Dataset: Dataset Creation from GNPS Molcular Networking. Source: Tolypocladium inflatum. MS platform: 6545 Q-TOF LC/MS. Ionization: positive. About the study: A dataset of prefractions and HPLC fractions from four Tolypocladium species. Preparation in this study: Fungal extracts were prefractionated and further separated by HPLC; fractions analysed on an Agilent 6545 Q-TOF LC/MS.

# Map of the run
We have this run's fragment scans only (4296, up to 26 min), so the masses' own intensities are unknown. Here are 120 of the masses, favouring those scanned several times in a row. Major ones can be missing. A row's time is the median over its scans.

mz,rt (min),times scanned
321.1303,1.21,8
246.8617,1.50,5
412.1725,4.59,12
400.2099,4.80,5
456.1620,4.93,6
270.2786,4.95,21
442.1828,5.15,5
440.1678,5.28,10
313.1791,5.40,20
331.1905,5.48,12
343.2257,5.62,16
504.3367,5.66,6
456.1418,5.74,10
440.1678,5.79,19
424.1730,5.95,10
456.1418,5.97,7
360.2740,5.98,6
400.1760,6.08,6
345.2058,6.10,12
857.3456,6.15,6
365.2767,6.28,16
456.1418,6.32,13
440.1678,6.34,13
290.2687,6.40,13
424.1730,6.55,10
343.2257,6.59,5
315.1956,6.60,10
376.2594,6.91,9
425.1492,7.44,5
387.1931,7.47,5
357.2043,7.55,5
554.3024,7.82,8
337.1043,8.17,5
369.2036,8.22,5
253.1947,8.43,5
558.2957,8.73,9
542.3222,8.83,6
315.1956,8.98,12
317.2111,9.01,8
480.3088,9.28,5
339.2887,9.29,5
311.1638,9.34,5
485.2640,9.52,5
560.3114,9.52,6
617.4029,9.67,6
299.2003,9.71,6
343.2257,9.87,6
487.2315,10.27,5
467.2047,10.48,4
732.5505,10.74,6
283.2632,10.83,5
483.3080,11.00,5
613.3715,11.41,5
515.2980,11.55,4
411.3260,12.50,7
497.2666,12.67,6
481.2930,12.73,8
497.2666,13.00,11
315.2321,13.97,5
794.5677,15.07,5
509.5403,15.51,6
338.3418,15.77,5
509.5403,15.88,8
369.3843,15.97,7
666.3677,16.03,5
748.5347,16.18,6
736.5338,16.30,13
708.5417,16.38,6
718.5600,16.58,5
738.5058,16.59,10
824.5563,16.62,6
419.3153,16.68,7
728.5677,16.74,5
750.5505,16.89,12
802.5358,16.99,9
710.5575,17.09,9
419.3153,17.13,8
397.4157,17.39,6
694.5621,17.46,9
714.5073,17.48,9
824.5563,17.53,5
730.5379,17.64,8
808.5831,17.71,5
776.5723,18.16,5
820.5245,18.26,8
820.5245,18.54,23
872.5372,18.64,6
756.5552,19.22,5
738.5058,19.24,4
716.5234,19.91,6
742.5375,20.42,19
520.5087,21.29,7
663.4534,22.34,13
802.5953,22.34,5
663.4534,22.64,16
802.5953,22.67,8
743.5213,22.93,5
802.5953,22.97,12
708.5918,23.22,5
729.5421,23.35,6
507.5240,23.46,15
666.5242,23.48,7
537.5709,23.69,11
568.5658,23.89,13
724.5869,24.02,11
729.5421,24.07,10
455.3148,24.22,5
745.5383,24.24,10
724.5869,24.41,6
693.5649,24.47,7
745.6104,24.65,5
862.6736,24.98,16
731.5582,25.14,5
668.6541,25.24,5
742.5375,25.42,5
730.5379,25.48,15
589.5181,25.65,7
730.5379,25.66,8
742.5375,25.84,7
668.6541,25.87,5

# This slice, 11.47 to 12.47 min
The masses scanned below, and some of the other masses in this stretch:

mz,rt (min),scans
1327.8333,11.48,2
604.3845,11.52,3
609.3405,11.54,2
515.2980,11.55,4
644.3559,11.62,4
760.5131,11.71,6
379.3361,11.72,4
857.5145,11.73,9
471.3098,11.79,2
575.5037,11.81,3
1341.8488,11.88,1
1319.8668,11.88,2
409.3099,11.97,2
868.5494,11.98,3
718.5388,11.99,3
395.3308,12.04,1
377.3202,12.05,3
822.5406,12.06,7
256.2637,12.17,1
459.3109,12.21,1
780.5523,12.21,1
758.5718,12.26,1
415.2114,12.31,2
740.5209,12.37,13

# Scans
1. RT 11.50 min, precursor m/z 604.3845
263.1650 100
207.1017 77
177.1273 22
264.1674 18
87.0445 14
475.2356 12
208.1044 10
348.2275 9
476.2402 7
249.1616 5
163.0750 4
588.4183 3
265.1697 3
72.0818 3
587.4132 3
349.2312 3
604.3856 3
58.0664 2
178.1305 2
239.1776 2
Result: Likely Cc1cc(CCC(=O)OCCOCCOCCOC(=O)CCc2cc(C)c(O)c(C(C)(C)C)c2)cc(C(C)(C)C)c1O (C34H50O8, [M+NH4]+). Estimated probability 0.73. Likely class: Benzene and substituted derivatives.
Peaks: 87.0445: C4H7O2+; 177.1273: C12H17O+ from *Cc1cc(C)c(O)c(C(C)(C)C)c1; 207.1017: C12H15O3+; 263.1650: C16H23O3+ from *CCOC(=O)CCc1cc(C)c(O)c(C(C)(C)C)c1; 604.3856: C34H54NO8+ precursor
Possible structures for C34H50O8 [M+NH4]+ (probability): Cc1cc(CCC(=O)OCCOCCOCCOC(=O)CCc2cc(C)c(O)c(C(C)(C)C)c2)cc(C(C)(C)C)c1O: 73%; Cc1cc(O)c(C(C)(C)C)cc1CCC(=O)OCCOCCOCCOC(=O)CCc1cc(C(C)(C)C)c(O)cc1C: 5%; none of these: 22%

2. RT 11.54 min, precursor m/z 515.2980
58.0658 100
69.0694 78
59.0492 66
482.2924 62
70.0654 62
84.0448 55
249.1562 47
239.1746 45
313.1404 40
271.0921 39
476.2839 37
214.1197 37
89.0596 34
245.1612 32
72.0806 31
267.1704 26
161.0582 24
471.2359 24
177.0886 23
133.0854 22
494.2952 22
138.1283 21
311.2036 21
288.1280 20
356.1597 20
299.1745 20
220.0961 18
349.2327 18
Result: Low-mass fragments fit 138.1283 C9H16N+, 133.0854 C6H13O3+, 89.0596 C4H9O2+, 84.0448 C4H6NO+, 72.0806 C4H10N+, 70.0654 C4H8N+, 69.0694 C5H9+, 59.0492 C3H7O+. Often a marker: 133.0854 (polyethylene glycol unit), 89.0596 (polyethylene glycol unit), 84.0448 (glutamate or glutamine fragment); isomers are possible.

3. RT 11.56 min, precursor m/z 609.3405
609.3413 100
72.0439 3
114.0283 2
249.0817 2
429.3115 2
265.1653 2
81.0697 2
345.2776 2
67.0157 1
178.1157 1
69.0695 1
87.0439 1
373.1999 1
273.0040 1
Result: Appears at about the same time as scan 1, and the two masses fit one molecule, C34H50O8, as [M+NH4]+ there and [M+Na]+ here. So this ion is probably C34H50NaO8+.
Peaks: 67.0157: C2H4NaO+; 69.0695: C5H9+; 81.0697: C6H9+; 87.0439: C4H7O2+; 265.1653: C12H25O6+; 345.2776: C23H37O2+; 373.1999: C22H29O5+; 429.3115: C29H42NaO+ (C5H8O7 lost); 609.3413: C34H50NaO8+ precursor

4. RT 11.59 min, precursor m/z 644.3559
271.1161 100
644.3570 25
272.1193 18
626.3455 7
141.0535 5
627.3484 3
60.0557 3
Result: Tentative formulas, best first: C34H50N3O9+ 0.09.

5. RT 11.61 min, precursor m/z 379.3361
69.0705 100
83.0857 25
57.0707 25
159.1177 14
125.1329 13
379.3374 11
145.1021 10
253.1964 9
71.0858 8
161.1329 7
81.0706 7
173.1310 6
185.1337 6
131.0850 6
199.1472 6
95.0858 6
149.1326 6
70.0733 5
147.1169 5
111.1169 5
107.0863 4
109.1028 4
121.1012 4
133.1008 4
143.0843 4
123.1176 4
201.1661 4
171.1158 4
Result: Ion formula C28H43+; adduct and structure open. Estimated probability 1.00. Likely class: Steroids and steroid derivatives.
Peaks: 57.0707: C4H9+; 69.0705: C5H9+; 71.0858: C5H11+; 81.0706: C6H9+; 83.0857: C6H11+; 95.0858: C7H11+; 107.0863: C8H11+; 111.1169: C8H15+; 121.1012: C9H13+; 125.1329: C9H17+; 131.0850: C10H11+; 133.1008: C10H13+; 145.1021: C11H13+; 147.1169: C11H15+; 149.1326: C11H17+; 159.1177: C12H15+; 161.1329: C12H17+; 199.1472: C15H19+ (C13H24 lost); 379.3374: C28H43+ precursor
Possible structures (probability): Ergosterol, CC(C)C(C)C=CC(C)C1CCC2C3=CC=C4CC(O)CCC4(C)C3CCC21C as [M+H-H2O]+: 26%; CC(C)C(C)C=CC(C)C1CCC2C3C(O)C=C4CC(O)CCC4(C)C3CCC12C as [M+H-2H2O]+: 8%; CC1=C(C=CC2=CCCC3(C)C2CCC3C(C)C=CC(C)C(C)C)CC(O)CC1 as [M+H-H2O]+: 4%; ergosta-7,22-diene-3beta,6beta-diol, CC(C)C(C)C=CC(C)C1CCC2C3=CC(O)C4CC(O)CCC4(C)C3CCC21C as [M+H-2H2O]+: 3%; none of these: 59%

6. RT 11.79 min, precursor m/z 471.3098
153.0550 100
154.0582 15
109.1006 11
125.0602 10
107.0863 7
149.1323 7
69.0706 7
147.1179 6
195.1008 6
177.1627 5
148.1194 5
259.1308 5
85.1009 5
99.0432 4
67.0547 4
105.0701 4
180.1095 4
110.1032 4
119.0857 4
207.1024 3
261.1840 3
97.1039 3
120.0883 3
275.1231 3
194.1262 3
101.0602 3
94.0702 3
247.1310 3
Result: Ion formula probably C29H43O5+. Estimated probability 0.81.
Peaks: 67.0547: C5H7+; 69.0706: C5H9+; 85.1009: C6H13+; 99.0432: C5H7O2+; 107.0863: C8H11+; 109.1006: C8H13+; 125.0602: C7H9O2+; 149.1323: C11H17+; 153.0550: C8H9O3+; 195.1008: C11H15O3+
Possible structures for C29H42O5 [M+H]+ (probability): Sesquicillin A, C=C1CCC2C(C)(CCC=C(C)C)C(OC(C)=O)CCC2(C)C1Cc1c(O)c(C)c(C)oc1=O: 20%; C=C1CCC2C(C)(CCC=C(C)C)C(OC(C)=O)CCC2(C)C1CC1C(=O)OC(C)=C(C)C1=O: 3%; none of these: 77%

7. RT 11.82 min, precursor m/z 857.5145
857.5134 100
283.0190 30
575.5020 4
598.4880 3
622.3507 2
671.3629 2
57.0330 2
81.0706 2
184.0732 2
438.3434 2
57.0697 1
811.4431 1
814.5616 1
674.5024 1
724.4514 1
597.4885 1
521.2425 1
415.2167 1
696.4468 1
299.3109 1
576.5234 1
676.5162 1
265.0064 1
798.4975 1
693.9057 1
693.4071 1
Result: Probably PI 34:2, C43H79O13P, as [M+Na]+. Estimated probability 0.75.
Peaks: 57.0330: C3H5O+; 57.0697: C4H9+; 81.0706: C6H9+; 283.0190: C6H13NaO9P+; 857.5134: C43H79NaO13P+ precursor

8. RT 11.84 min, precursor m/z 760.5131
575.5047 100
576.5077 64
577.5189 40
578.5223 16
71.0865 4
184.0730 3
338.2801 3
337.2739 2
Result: PS 34:2, C40H74NO10P, [M+H]+; phosphatidylserine by its class-specific fragments. Only the total of carbons and double bonds is known.
Peaks: 575.5047: C37H67O4+ (C3H8NO6P lost); 577.5189: C37H69O4+ (C3H6NO6P lost)

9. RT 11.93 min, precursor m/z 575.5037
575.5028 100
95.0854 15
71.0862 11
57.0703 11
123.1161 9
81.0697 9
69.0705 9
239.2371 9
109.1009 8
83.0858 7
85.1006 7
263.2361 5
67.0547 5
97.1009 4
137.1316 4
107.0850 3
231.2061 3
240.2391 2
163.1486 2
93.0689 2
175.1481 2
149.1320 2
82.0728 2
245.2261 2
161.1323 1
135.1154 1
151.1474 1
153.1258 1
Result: Likely formula C37H68O5 ([M+H-H2O]+, ion C37H67O4+). Estimated probability 0.93. Likely class: Glycerolipids.
Peaks: 57.0703: C4H9+; 67.0547: C5H7+; 69.0705: C5H9+; 71.0862: C5H11+; 81.0697: C6H9+; 83.0858: C6H11+; 85.1006: C6H13+; 93.0689: C7H9+; 95.0854: C7H11+; 97.1009: C7H13+; 107.0850: C8H11+; 109.1009: C8H13+; 123.1161: C9H15+; 137.1316: C10H17+; 149.1320: C11H17+; 151.1474: C11H19+; 161.1323: C12H17+; 163.1486: C12H19+; 175.1481: C13H19+; 239.2371: C16H31O+; 245.2261: C18H29+; 263.2361: C18H31O+; 575.5028: C37H67O4+ precursor

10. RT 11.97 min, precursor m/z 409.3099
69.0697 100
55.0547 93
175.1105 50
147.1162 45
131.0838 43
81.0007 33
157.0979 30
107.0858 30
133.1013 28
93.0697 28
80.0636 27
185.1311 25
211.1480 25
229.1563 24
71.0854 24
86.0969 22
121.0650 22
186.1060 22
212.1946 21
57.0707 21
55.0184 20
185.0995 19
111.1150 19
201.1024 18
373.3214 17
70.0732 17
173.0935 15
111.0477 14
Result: Low-mass fragments fit 133.1013 C10H13+, 121.0650 C8H9O+, 107.0858 C8H11+, 93.0697 C7H9+, 86.0969 C5H12N+, 71.0854 C5H11+, 69.0697 C5H9+, 55.0547 C4H7+, 55.0184 C3H3O+. Often a marker: 86.0969 (leucine or isoleucine immonium); isomers are possible.

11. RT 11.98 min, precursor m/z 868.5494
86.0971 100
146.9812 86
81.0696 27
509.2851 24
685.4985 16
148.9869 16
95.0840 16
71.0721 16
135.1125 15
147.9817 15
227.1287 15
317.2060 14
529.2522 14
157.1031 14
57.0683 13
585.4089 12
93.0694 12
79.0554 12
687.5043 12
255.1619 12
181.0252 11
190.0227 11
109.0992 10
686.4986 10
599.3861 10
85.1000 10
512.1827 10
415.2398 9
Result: Low-mass fragments fit 135.1125 C5H15N2O2+, 93.0694 C7H9+, 81.0696 C6H9+.

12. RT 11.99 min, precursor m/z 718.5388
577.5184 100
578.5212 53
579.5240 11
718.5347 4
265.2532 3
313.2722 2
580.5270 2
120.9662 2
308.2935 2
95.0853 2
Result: [M+H]+ of PE 34:1, C39H76NO8P (rule-based lipid annotation). Only the total of carbons and double bonds is known.
Peaks: 577.5184: C37H69O4+ (C2H8NO4P lost); 718.5347: C39H77NO8P+ precursor

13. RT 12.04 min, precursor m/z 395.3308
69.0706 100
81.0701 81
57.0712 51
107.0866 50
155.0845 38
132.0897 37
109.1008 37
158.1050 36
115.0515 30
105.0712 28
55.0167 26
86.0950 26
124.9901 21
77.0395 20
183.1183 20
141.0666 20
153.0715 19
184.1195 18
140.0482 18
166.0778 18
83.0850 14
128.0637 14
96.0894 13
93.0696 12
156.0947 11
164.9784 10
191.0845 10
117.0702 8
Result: Low-mass fragments fit 117.0702 C9H9+, 109.1008 C8H13+, 93.0696 C7H9+, 83.0850 C6H11+, 81.0701 C6H9+.

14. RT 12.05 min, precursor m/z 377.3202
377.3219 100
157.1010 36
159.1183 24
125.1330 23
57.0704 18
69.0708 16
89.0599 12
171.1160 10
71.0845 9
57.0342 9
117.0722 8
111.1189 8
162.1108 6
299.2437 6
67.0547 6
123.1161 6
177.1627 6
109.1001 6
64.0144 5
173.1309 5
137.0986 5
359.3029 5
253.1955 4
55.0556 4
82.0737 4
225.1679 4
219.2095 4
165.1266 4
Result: Ion formula C28H41+; adduct and structure open. This scan alone may not settle the call.

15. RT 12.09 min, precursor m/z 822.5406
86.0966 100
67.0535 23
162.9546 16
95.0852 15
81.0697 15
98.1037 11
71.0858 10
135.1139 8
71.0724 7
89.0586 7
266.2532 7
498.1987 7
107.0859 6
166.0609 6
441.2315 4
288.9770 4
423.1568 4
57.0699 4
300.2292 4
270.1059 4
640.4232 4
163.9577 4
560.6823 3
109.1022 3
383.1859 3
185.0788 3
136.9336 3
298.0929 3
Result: Low-mass fragments fit 107.0859 C8H11+, 95.0852 C7H11+, 86.0966 C5H12N+, 81.0697 C6H9+, 71.0858 C5H11+.

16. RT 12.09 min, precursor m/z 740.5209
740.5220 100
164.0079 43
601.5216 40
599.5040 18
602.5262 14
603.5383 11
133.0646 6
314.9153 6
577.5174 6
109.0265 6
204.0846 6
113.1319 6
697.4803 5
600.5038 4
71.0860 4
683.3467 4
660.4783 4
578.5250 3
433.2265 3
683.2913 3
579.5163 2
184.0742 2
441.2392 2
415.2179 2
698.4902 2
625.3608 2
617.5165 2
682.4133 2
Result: Ion formula probably C39H76NNaO8P+. Estimated probability 0.75. Likely class: Glycerophospholipids.
Peaks: 71.0860: C5H11+; 109.0265: C4H6NaO2+; 113.1319: C8H17+; 133.0646: C9H9O+; 164.0079: C2H8NNaO4P+; 204.0846: C6H15NNaO5+; 441.2392: C21H39NaO6P+; 740.5220: C39H76NNaO8P+ precursor

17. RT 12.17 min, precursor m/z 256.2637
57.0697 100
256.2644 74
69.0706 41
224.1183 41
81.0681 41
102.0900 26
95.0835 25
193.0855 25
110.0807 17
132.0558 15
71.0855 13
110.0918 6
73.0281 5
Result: Ion formula C16H34NO+; adduct and structure open.

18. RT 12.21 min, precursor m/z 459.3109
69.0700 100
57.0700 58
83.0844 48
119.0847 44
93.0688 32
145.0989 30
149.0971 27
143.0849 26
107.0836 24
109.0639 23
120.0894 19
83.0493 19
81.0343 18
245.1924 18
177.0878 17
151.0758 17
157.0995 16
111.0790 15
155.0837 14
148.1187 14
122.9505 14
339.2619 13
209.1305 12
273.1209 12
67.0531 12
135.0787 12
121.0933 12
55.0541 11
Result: Ion formula probably C28H43O5+.

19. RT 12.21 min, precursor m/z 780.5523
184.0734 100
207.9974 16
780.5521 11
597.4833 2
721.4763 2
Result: Likely formula C44H78NO8P ([M+H]+, ion C44H79NO8P+). Estimated probability 0.98. Likely class: Glycerophospholipids.
Peaks: 184.0734: C5H15NO4P+; 780.5521: C44H79NO8P+ precursor

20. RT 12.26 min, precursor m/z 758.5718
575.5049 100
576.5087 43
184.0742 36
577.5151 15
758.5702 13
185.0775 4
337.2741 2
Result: Likely formula C42H80NO8P ([M+H]+, ion C42H81NO8P+). Estimated probability 0.91. Likely class: Glycerophospholipids.
Peaks: 184.0742: C5H15NO4P+; 575.5049: C37H67O4+ (C5H14NO4P lost); 758.5702: C42H81NO8P+ precursor

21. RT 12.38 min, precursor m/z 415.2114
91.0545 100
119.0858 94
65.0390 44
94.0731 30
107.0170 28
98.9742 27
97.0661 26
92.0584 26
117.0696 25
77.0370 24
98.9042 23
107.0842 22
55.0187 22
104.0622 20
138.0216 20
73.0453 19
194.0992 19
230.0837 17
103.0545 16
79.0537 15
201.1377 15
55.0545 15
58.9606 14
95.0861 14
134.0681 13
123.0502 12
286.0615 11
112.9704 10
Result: Ion formula probably C24H31O6+. Estimated probability 0.87.
Peaks: 55.0187: C3H3O+; 55.0545: C4H7+; 65.0390: C5H5+; 79.0537: C6H7+; 91.0545: C7H7+; 95.0861: C7H11+; 103.0545: C8H7+; 104.0622: C8H8+•; 117.0696: C9H9+; 119.0858: C9H11+

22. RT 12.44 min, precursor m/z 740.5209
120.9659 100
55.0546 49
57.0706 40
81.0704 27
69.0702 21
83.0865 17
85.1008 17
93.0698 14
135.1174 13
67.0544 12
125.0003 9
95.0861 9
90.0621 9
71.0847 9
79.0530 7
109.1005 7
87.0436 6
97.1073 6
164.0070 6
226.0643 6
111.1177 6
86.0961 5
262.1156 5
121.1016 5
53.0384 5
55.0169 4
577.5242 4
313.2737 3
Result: Ion formula probably C39H76NNaO8P+. Estimated probability 0.77. Likely class: Glycerophospholipids.
Peaks: 53.0384: C4H5+; 55.0546: C4H7+; 57.0706: C4H9+; 67.0544: C5H7+; 69.0702: C5H9+; 71.0847: C5H11+; 81.0704: C6H9+; 83.0865: C6H11+; 85.1008: C6H13+; 86.0961: C5H12N+; 87.0436: C4H7O2+; 93.0698: C7H9+; 95.0861: C7H11+; 109.1005: C8H13+; 111.1177: C8H15+; 121.1016: C9H13+; 135.1174: C10H15+

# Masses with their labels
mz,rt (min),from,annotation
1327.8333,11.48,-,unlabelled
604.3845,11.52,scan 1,"likely Cc1cc(CCC(=O)OCCOCCOCCOC(=O)CCc2cc(C)c(O)c(C(C)(C)C)c2)cc(C(C)(C)C)c1O, C34H50O8 [M+NH4]+, usually a lab contaminant"
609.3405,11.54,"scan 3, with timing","probably [M+Na]+ of the molecule that gives 604.3845 (C34H50O8), usually a lab contaminant"
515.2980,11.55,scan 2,unlabelled
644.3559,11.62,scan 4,unlabelled
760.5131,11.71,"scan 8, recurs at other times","PS 34:2, C40H74NO10P [M+H]+ (perhaps background, or a peak's tail)"
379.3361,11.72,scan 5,C28H43+
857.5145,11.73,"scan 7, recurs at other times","likely PI 34:2, C43H79O13P [M+Na]+ (perhaps background, or a peak's tail)"
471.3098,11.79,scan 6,tentatively C29H43O5+
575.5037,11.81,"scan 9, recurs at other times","probably C37H68O5 [M+H-H2O]+ (perhaps background, or a peak's tail)"
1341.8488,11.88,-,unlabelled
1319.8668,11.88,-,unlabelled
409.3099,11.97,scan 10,unlabelled
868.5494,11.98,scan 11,unlabelled
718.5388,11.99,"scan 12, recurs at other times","PE 34:1, C39H76NO8P [M+H]+ (perhaps background, or a peak's tail)"
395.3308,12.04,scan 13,unlabelled
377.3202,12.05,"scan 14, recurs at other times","probably C28H41+ (perhaps background, or a peak's tail)"
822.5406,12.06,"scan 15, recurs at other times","unlabelled (perhaps background, or a peak's tail)"
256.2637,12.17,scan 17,probably C16H34NO+
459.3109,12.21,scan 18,tentatively C28H43O5+
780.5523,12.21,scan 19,probably C44H78NO8P [M+H]+
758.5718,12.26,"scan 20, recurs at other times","probably C42H80NO8P [M+H]+ (perhaps background, or a peak's tail)"
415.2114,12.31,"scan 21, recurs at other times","tentatively C24H31O6+ (perhaps background, or a peak's tail)"
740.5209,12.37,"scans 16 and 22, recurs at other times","tentatively C39H76NNaO8P+ (perhaps background, or a peak's tail)"

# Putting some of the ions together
- At 11.52 min, 2 masses probably come from one molecule, likely Cc1cc(CCC(=O)OCCOCCOCCOC(=O)CCc2cc(C)c(O)c(C(C)(C)C)c2)cc(C(C)(C)C)c1O (C34H50O8), usually a lab contaminant: 604.3845 [M+NH4]+ and 609.3405 [M+Na]+.